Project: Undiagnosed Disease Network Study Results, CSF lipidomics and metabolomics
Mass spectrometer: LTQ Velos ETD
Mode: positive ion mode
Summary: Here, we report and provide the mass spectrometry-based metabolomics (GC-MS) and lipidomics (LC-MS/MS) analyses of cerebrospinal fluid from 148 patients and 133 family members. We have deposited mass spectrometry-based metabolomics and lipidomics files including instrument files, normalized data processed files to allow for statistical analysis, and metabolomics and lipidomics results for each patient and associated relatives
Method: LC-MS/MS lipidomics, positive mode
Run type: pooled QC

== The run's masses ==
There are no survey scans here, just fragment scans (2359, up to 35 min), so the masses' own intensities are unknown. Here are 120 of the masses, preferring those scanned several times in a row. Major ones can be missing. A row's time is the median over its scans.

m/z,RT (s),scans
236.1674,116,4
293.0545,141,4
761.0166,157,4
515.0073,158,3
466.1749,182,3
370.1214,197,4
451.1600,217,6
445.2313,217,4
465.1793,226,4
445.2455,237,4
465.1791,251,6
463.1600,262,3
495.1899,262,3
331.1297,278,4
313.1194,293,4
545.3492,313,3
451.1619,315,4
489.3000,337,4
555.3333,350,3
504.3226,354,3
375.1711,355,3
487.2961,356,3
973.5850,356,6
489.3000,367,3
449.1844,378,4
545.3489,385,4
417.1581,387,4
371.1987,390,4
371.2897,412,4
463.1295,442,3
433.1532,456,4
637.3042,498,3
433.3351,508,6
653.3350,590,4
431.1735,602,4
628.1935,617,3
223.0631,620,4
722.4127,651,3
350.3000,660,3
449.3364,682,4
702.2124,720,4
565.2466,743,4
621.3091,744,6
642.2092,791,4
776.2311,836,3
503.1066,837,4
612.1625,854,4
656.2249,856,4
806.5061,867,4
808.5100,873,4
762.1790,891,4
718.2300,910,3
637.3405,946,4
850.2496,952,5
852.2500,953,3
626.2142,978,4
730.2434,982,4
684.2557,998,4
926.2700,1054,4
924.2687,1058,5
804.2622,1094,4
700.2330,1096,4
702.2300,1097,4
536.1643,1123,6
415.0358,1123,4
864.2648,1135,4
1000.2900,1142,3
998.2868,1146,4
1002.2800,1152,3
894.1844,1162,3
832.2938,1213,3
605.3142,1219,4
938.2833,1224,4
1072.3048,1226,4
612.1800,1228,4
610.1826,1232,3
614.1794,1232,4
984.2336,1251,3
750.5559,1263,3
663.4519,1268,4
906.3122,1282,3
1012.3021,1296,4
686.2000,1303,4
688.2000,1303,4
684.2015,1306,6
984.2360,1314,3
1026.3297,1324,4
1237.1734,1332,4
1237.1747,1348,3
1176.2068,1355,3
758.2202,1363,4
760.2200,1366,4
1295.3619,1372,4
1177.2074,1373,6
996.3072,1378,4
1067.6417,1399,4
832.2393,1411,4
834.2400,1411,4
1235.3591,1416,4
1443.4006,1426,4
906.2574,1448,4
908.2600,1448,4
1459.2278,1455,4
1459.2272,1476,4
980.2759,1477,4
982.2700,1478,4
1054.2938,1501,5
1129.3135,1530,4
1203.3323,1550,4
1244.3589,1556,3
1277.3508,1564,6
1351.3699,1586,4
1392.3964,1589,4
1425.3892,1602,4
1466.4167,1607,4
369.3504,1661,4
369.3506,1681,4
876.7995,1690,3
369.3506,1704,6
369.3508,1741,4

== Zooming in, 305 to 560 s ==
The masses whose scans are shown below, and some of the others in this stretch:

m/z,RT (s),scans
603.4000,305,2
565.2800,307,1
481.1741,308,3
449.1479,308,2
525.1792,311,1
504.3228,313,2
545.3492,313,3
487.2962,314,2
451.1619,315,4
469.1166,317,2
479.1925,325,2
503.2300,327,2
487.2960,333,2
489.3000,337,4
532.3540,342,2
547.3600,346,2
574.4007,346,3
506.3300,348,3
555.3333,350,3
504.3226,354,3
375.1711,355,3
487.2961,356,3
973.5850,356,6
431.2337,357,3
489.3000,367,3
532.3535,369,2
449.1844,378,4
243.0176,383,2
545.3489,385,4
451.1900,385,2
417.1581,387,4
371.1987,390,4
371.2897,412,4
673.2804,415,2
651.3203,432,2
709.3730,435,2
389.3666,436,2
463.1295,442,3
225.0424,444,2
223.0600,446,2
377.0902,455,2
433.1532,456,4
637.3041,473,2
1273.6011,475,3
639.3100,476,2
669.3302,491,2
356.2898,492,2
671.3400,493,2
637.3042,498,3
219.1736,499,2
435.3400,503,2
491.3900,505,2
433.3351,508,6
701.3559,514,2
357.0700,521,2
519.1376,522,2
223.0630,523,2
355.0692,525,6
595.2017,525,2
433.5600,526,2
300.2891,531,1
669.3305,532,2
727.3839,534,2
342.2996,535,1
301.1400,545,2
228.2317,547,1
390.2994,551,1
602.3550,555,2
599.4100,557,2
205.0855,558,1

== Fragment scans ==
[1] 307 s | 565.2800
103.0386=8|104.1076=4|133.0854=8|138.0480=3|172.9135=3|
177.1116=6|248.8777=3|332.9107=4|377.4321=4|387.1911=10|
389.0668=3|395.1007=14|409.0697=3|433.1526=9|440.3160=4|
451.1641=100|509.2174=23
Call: Fragments with one fitting formula: 133.0854 C6H13O3+, 103.0386 C4H7O3+.

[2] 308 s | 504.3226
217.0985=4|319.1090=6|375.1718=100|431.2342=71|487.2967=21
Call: Tentative composition C29H47NO4P+.
Candidates for C29H43O4P [M+NH4]+, with the chance of each: CC(C)(C)c1cc2c(c(C(C)(C)C)c1)OP(=O)(O)Oc1c(cc(C(C)(C)C)cc1C(C)(C)C)C2 (0.47) | something else (0.53)
Fragment ions: 487.2967 C29H44O4P+ | 431.2342 C25H36O4P+ | 375.1718 C21H28O4P+ | 319.1090 C17H20O4P+ | 217.0985 C10H18O3P+

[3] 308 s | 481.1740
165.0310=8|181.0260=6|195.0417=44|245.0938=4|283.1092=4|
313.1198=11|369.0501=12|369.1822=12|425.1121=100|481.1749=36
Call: Losses from the precursor: C4H8 to 425.1121. Candidate ion formulas, none certain: C20H35O9P2+ 0.48; C25H31NaO6P+ 0.22.

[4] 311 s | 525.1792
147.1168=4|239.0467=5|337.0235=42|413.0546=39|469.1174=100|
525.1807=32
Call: Tentative composition C25H35O8P2+.
Candidates for C25H34O8P2 [M+H]+, with the chance of each: CC(C)(C)c1ccc(OP2(=O)OCC3(COP(=O)(Oc4ccccc4)OC3)CO2)c(C(C)(C)C)c1 (in silico) (0.13) | something else (0.87)
Fragment ions: 525.1807 precursor | 469.1174 C21H27O8P2+ | 413.0546 C17H19O8P2+ | 337.0235 C11H15O8P2+ | 239.0467 C11H12O4P+ | 147.1168 C11H15+

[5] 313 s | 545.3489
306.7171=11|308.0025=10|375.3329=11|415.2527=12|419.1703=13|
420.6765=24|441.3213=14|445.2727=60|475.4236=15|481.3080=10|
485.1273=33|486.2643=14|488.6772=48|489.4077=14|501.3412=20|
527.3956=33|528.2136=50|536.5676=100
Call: Tentative composition C31H50N2O4P+. This ion alone may not settle the call. Some main peaks are unassigned, so the spectrum may be mixed.

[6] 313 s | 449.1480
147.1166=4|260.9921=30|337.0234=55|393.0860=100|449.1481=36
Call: Losses from the precursor: C4H8 to 393.0860. Candidate ion formulas, none certain: C20H25N4O6S+ 0.55; C19H31O8P2+ 0.32. Top candidate: [M+H]+ of C20H24N4O6S. If C20H25N4O6S+: peaks explained: 393.0860 C16H17N4O6S+, 337.0234 C12H9N4O6S+, 260.9921 C6H5N4O6S+, 147.1166 C11H15+.

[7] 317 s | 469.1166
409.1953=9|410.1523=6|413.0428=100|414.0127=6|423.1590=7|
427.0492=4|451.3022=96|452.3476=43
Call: Tentative composition C23H27Cl2O6+. Some main peaks are unassigned, so the spectrum may be mixed.

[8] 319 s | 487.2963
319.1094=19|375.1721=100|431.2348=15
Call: Tentatively CC(C)(C)c1cc2c(c(C(C)(C)C)c1)OP(=O)(O)Oc1c(cc(C(C)(C)C)cc1C(C)(C)C)C2 (C29H43O4P, [M+H]+). Likely class: Organic phosphoric acids and derivatives.
Candidates for C29H43O4P [M+H]+, with the chance of each: CC(C)(C)c1cc2c(c(C(C)(C)C)c1)OP(=O)(O)Oc1c(cc(C(C)(C)C)cc1C(C)(C)C)C2 (0.54) | CC(C)(C)c1ccc2c(C(C)(C)C)c1Cc1c(C(C)(C)C)ccc(c1C(C)(C)C)OP(=O)(O)O2 (0.04) | COP1(=O)Oc2c(cc(C(C)(C)C)cc2C(C)(C)C)-c2cc(C(C)(C)C)cc(C(C)(C)C)c2O1 (0.04) | CC(C)(C)c1cc2c(c(C(C)(C)C)c1)Cc1c(cc(C(C)(C)C)cc1C(C)(C)C)OP(=O)(O)O2 (0.04) | something else (0.34)
Fragment ions: 431.2348 C25H36O4P+ | 375.1721 C21H28O4P+ | 319.1094 C17H20O4P+

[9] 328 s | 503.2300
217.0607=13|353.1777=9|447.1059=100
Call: Tentative composition C25H35N4O5S+. This scan alone may not settle the call. Some main peaks are unassigned, so the spectrum may be mixed.

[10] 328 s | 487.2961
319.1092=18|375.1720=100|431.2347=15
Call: Tentatively CC(C)(C)c1cc2c(c(C(C)(C)C)c1)OP(=O)(O)Oc1c(cc(C(C)(C)C)cc1C(C)(C)C)C2 (C29H43O4P, [M+H]+). Likely class: Organic phosphoric acids and derivatives.
Candidates for C29H43O4P [M+H]+, with the chance of each: CC(C)(C)c1cc2c(c(C(C)(C)C)c1)OP(=O)(O)Oc1c(cc(C(C)(C)C)cc1C(C)(C)C)C2 (0.54) | CC(C)(C)c1ccc2c(C(C)(C)C)c1Cc1c(C(C)(C)C)ccc(c1C(C)(C)C)OP(=O)(O)O2 (0.04) | COP1(=O)Oc2c(cc(C(C)(C)C)cc2C(C)(C)C)-c2cc(C(C)(C)C)cc(C(C)(C)C)c2O1 (0.04) | CC(C)(C)c1cc2c(c(C(C)(C)C)c1)Cc1c(cc(C(C)(C)C)cc1C(C)(C)C)OP(=O)(O)O2 (0.04) | something else (0.34)
Fragment ions: 431.2347 C25H36O4P+ | 375.1720 C21H28O4P+ | 319.1092 C17H20O4P+

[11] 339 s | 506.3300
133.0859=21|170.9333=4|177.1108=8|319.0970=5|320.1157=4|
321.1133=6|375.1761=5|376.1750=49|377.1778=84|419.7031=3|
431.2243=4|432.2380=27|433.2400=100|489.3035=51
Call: Losses from the precursor: NH3 to 489.3035. Fragments with one fitting formula: 133.0859 C6H13O3+. Often a marker: 133.0859 (polyethylene glycol unit); isomers are possible.

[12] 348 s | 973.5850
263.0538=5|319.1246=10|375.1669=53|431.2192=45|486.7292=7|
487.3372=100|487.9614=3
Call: Tentative composition C58H87O8P2+. This scan alone may not settle the call.

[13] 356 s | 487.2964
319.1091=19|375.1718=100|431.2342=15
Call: Tentatively CC(C)(C)c1cc2c(c(C(C)(C)C)c1)OP(=O)(O)Oc1c(cc(C(C)(C)C)cc1C(C)(C)C)C2 (C29H43O4P, [M+H]+). Likely class: Organic phosphoric acids and derivatives.
Candidates for C29H43O4P [M+H]+, with the chance of each: CC(C)(C)c1cc2c(c(C(C)(C)C)c1)OP(=O)(O)Oc1c(cc(C(C)(C)C)cc1C(C)(C)C)C2 (0.54) | CC(C)(C)c1ccc2c(C(C)(C)C)c1Cc1c(C(C)(C)C)ccc(c1C(C)(C)C)OP(=O)(O)O2 (0.04) | COP1(=O)Oc2c(cc(C(C)(C)C)cc2C(C)(C)C)-c2cc(C(C)(C)C)cc(C(C)(C)C)c2O1 (0.04) | CC(C)(C)c1cc2c(c(C(C)(C)C)c1)Cc1c(cc(C(C)(C)C)cc1C(C)(C)C)OP(=O)(O)O2 (0.04) | something else (0.34)
Fragment ions: 431.2342 C25H36O4P+ | 375.1718 C21H28O4P+ | 319.1091 C17H20O4P+

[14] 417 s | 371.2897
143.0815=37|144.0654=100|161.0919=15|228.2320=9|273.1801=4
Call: C20H39N2O4+; most likely C20H38N2O4 as [M+H]+. No structure assigned. Likely class: Carboxylic acids and derivatives.
Candidates for C20H38N2O4 [M+H]+, with the chance of each: CCCCCCCCCCCCCC(=O)NC(CCC(N)=O)C(=O)OC (in silico) (0.23) | something else (0.77)
Fragment ions: 273.1801 C13H25N2O4+ | 228.2320 C14H30NO+ | 161.0919 C6H13N2O3+ | 144.0654 C6H10NO3+ | 143.0815 C6H11N2O2+

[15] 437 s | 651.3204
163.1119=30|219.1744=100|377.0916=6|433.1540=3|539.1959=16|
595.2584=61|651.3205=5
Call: Formula C30H50O15 ([M+H]+), rings plus double bonds: 6. No structure assigned.
Fragment ions: 651.3205 precursor | 595.2584 C26H43O15+ | 539.1959 C22H35O15+ | 377.0916 C11H21O14+ | 219.1744 C15H23O+ | 163.1119 C11H15O+

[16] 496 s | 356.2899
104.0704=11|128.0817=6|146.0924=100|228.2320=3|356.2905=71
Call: C19H38N3O3+; most likely C19H37N3O3 as [M+H]+. No structure assigned.
Candidates for C19H37N3O3 [M+H]+, with the chance of each: CCCCCCCCCCCCCC(=O)NC(=N)N(C)CC(=O)OC (in silico) (0.15) | something else (0.85)
Fragment ions: 356.2905 precursor | 146.0924 C5H12N3O2+ | 128.0817 C5H10N3O+ | 104.0704 C4H10NO2+

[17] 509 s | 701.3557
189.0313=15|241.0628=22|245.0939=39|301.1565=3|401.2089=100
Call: Tentative composition C35H59O10P2+.
Fragment ions: 401.2089 C20H34O6P+ | 245.0939 C11H18O4P+ | 241.0628 C11H14O4P+ | 189.0313 C7H10O4P+

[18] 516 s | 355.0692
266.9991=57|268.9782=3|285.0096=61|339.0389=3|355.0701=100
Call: Likely siloxane background ion.

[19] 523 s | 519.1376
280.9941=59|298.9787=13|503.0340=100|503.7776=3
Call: Likely siloxane background ion. This scan alone may not settle the call.

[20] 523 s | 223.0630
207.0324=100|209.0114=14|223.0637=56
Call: Likely siloxane background ion. This scan alone may not settle the call.

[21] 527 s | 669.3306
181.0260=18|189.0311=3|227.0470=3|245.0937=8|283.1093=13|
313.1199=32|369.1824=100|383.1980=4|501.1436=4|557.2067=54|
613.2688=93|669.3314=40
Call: Losses from the precursor: C4H8 to 613.2688. Candidate ion formulas, none certain: C34H55O9P2+ 0.15.

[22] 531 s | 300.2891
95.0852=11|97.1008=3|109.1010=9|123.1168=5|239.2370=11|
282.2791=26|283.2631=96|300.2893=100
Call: [M+H]+ of C18H37NO2; probably Palmitoylethanolamide, CCCCCCCCCCCCCCCC(=O)NCCO or a near isomer. Likely class: Organonitrogen compounds.
Fragment ions: 300.2893 precursor | 283.2631 C18H35O2+ | 282.2791 C18H36NO+ | 239.2370 C16H31O+ | 123.1168 C9H15+ | 109.1010 C8H13+ | 95.0852 C7H11+

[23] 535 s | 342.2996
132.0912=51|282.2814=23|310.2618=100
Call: Tentative composition C20H40NO3+. This scan alone may not settle the call. Some main peaks are unassigned, so the spectrum may be mixed.

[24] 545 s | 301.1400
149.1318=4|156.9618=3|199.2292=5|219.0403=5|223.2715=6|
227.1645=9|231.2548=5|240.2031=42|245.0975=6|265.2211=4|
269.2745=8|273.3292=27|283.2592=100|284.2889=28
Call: Tentative composition C16H22NaO4+. This ion alone may not settle the call.

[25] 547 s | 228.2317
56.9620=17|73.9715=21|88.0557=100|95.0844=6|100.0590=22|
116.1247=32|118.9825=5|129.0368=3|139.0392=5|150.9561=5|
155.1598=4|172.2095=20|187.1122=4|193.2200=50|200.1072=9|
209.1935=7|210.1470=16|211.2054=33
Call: Composition C14H30NO+; not identified further. This scan alone may not settle the call. Some main peaks are unassigned, so the spectrum may be mixed.

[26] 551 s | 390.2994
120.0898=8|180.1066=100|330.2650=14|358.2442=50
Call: Tentative composition C24H40NO3+. This scan alone may not settle the call. Some main peaks are unassigned, so the spectrum may be mixed.

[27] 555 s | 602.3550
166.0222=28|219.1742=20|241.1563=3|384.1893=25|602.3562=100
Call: Likely Cn1c(=O)n(Cc2cc(C(C)(C)C)c(O)c(C(C)(C)C)c2)c(=O)n(Cc2cc(C(C)(C)C)c(O)c(C(C)(C)C)c2)c1=O (C34H49N3O5, [M+Na]+). Likely class: Benzene and substituted derivatives.
Candidates for C34H49N3O5 [M+Na]+, with the chance of each: Cn1c(=O)n(Cc2cc(C(C)(C)C)c(O)c(C(C)(C)C)c2)c(=O)n(Cc2cc(C(C)(C)C)c(O)c(C(C)(C)C)c2)c1=O (0.77) | something else (0.23)
Fragment ions: 602.3562 precursor | 384.1893 C19H27N3NaO4+ | 241.1563 C15H22NaO+ | 219.1742 C15H23O+ (piece *Cc1cc(C(C)(C)C)c(O)c(C(C)(C)C)c1) | 166.0222 C4H5N3NaO3+

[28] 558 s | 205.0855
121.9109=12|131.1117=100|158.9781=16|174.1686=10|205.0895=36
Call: Tentative composition C12H13O3+. This scan alone may not settle the call.

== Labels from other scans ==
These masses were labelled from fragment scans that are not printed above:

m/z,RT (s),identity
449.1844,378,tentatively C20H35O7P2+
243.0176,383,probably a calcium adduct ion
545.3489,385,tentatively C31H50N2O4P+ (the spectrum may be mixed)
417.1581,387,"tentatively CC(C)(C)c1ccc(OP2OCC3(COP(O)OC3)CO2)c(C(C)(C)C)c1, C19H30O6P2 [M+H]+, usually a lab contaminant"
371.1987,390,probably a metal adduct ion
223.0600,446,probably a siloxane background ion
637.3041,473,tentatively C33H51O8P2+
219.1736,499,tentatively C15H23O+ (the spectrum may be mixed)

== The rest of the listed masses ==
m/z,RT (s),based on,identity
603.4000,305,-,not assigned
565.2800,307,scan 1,not assigned
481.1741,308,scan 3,not assigned
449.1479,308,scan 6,not assigned
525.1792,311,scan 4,tentatively C25H35O8P2+
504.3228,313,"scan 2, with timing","probably [M+NH4]+ of the molecule that gives 487.2962 (C29H43O4P), usually a lab contaminant"
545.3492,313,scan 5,tentatively C31H50N2O4P+ (the spectrum may be mixed)
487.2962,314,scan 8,"tentatively CC(C)(C)c1cc2c(c(C(C)(C)C)c1)OP(=O)(O)Oc1c(cc(C(C)(C)C)cc1C(C)(C)C)C2, C29H43O4P [M+H]+, usually a lab contaminant"
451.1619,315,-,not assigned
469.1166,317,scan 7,tentatively C23H27Cl2O6+ (the spectrum may be mixed)
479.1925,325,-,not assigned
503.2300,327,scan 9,tentatively C25H35N4O5S+ (the spectrum may be mixed)
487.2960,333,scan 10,"tentatively CC(C)(C)c1cc2c(c(C(C)(C)C)c1)OP(=O)(O)Oc1c(cc(C(C)(C)C)cc1C(C)(C)C)C2, C29H43O4P [M+H]+, usually a lab contaminant"
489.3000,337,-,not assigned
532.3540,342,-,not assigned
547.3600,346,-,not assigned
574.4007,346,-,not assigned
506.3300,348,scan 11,not assigned
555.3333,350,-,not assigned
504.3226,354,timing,"probably [M+NH4]+ of the molecule that gives 487.2961 (C29H43O4P), usually a lab contaminant"
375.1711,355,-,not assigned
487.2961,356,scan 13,"tentatively CC(C)(C)c1cc2c(c(C(C)(C)C)c1)OP(=O)(O)Oc1c(cc(C(C)(C)C)cc1C(C)(C)C)C2, C29H43O4P [M+H]+, usually a lab contaminant"
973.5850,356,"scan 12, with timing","probably [2M+H]+ of the molecule that gives 487.2961 (C29H43O4P), usually a lab contaminant"
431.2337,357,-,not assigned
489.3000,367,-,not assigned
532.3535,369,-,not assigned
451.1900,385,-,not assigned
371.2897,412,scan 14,probably C20H38N2O4 [M+H]+
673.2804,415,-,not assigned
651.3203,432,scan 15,probably C30H50O15 [M+H]+
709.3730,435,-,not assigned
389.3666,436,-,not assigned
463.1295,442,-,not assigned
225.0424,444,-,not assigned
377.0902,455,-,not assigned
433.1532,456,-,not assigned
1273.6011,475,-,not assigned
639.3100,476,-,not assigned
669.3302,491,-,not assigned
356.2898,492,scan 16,probably C19H37N3O3 [M+H]+
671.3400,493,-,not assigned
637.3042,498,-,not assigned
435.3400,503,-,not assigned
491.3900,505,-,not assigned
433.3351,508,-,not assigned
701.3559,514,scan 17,tentatively C35H59O10P2+
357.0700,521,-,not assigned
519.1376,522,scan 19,probably a siloxane background ion
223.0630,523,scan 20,probably a siloxane background ion
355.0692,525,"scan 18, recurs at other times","probably a siloxane background ion (perhaps background, or a peak's tail)"
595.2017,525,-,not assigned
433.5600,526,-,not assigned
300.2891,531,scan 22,"likely Palmitoylethanolamide or an isomer, C18H37NO2 [M+H]+"
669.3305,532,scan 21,not assigned
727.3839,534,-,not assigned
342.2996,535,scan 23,tentatively C20H40NO3+ (the spectrum may be mixed)
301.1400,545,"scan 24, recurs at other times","tentatively C16H22NaO4+ (perhaps background, or a peak's tail)"
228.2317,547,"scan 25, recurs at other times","probably C14H30NO+ (the spectrum may be mixed) (perhaps background, or a peak's tail)"
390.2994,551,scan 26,tentatively C24H40NO3+ (the spectrum may be mixed)
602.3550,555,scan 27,"likely Cn1c(=O)n(Cc2cc(C(C)(C)C)c(O)c(C(C)(C)C)c2)c(=O)n(Cc2cc(C(C)(C)C)c(O)c(C(C)(C)C)c2)c1=O, C34H49N3O5 [M+Na]+, usually a lab contaminant"
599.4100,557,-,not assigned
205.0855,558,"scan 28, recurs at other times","tentatively C12H13O3+ (perhaps background, or a peak's tail)"

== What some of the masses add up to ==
- At 314 s, 2 masses probably come from one molecule, tentatively CC(C)(C)c1cc2c(c(C(C)(C)C)c1)OP(=O)(O)Oc1c(cc(C(C)(C)C)cc1C(C)(C)C)C2 (C29H43O4P), usually a lab contaminant: 487.2962 [M+H]+ and 504.3228 [M+NH4]+.
- At 356 s, 3 masses probably come from one molecule, tentatively CC(C)(C)c1cc2c(c(C(C)(C)C)c1)OP(=O)(O)Oc1c(cc(C(C)(C)C)cc1C(C)(C)C)C2 (C29H43O4P), usually a lab contaminant: 487.2961 [M+H]+, 504.3226 [M+NH4]+ and 973.5850 [2M+H]+.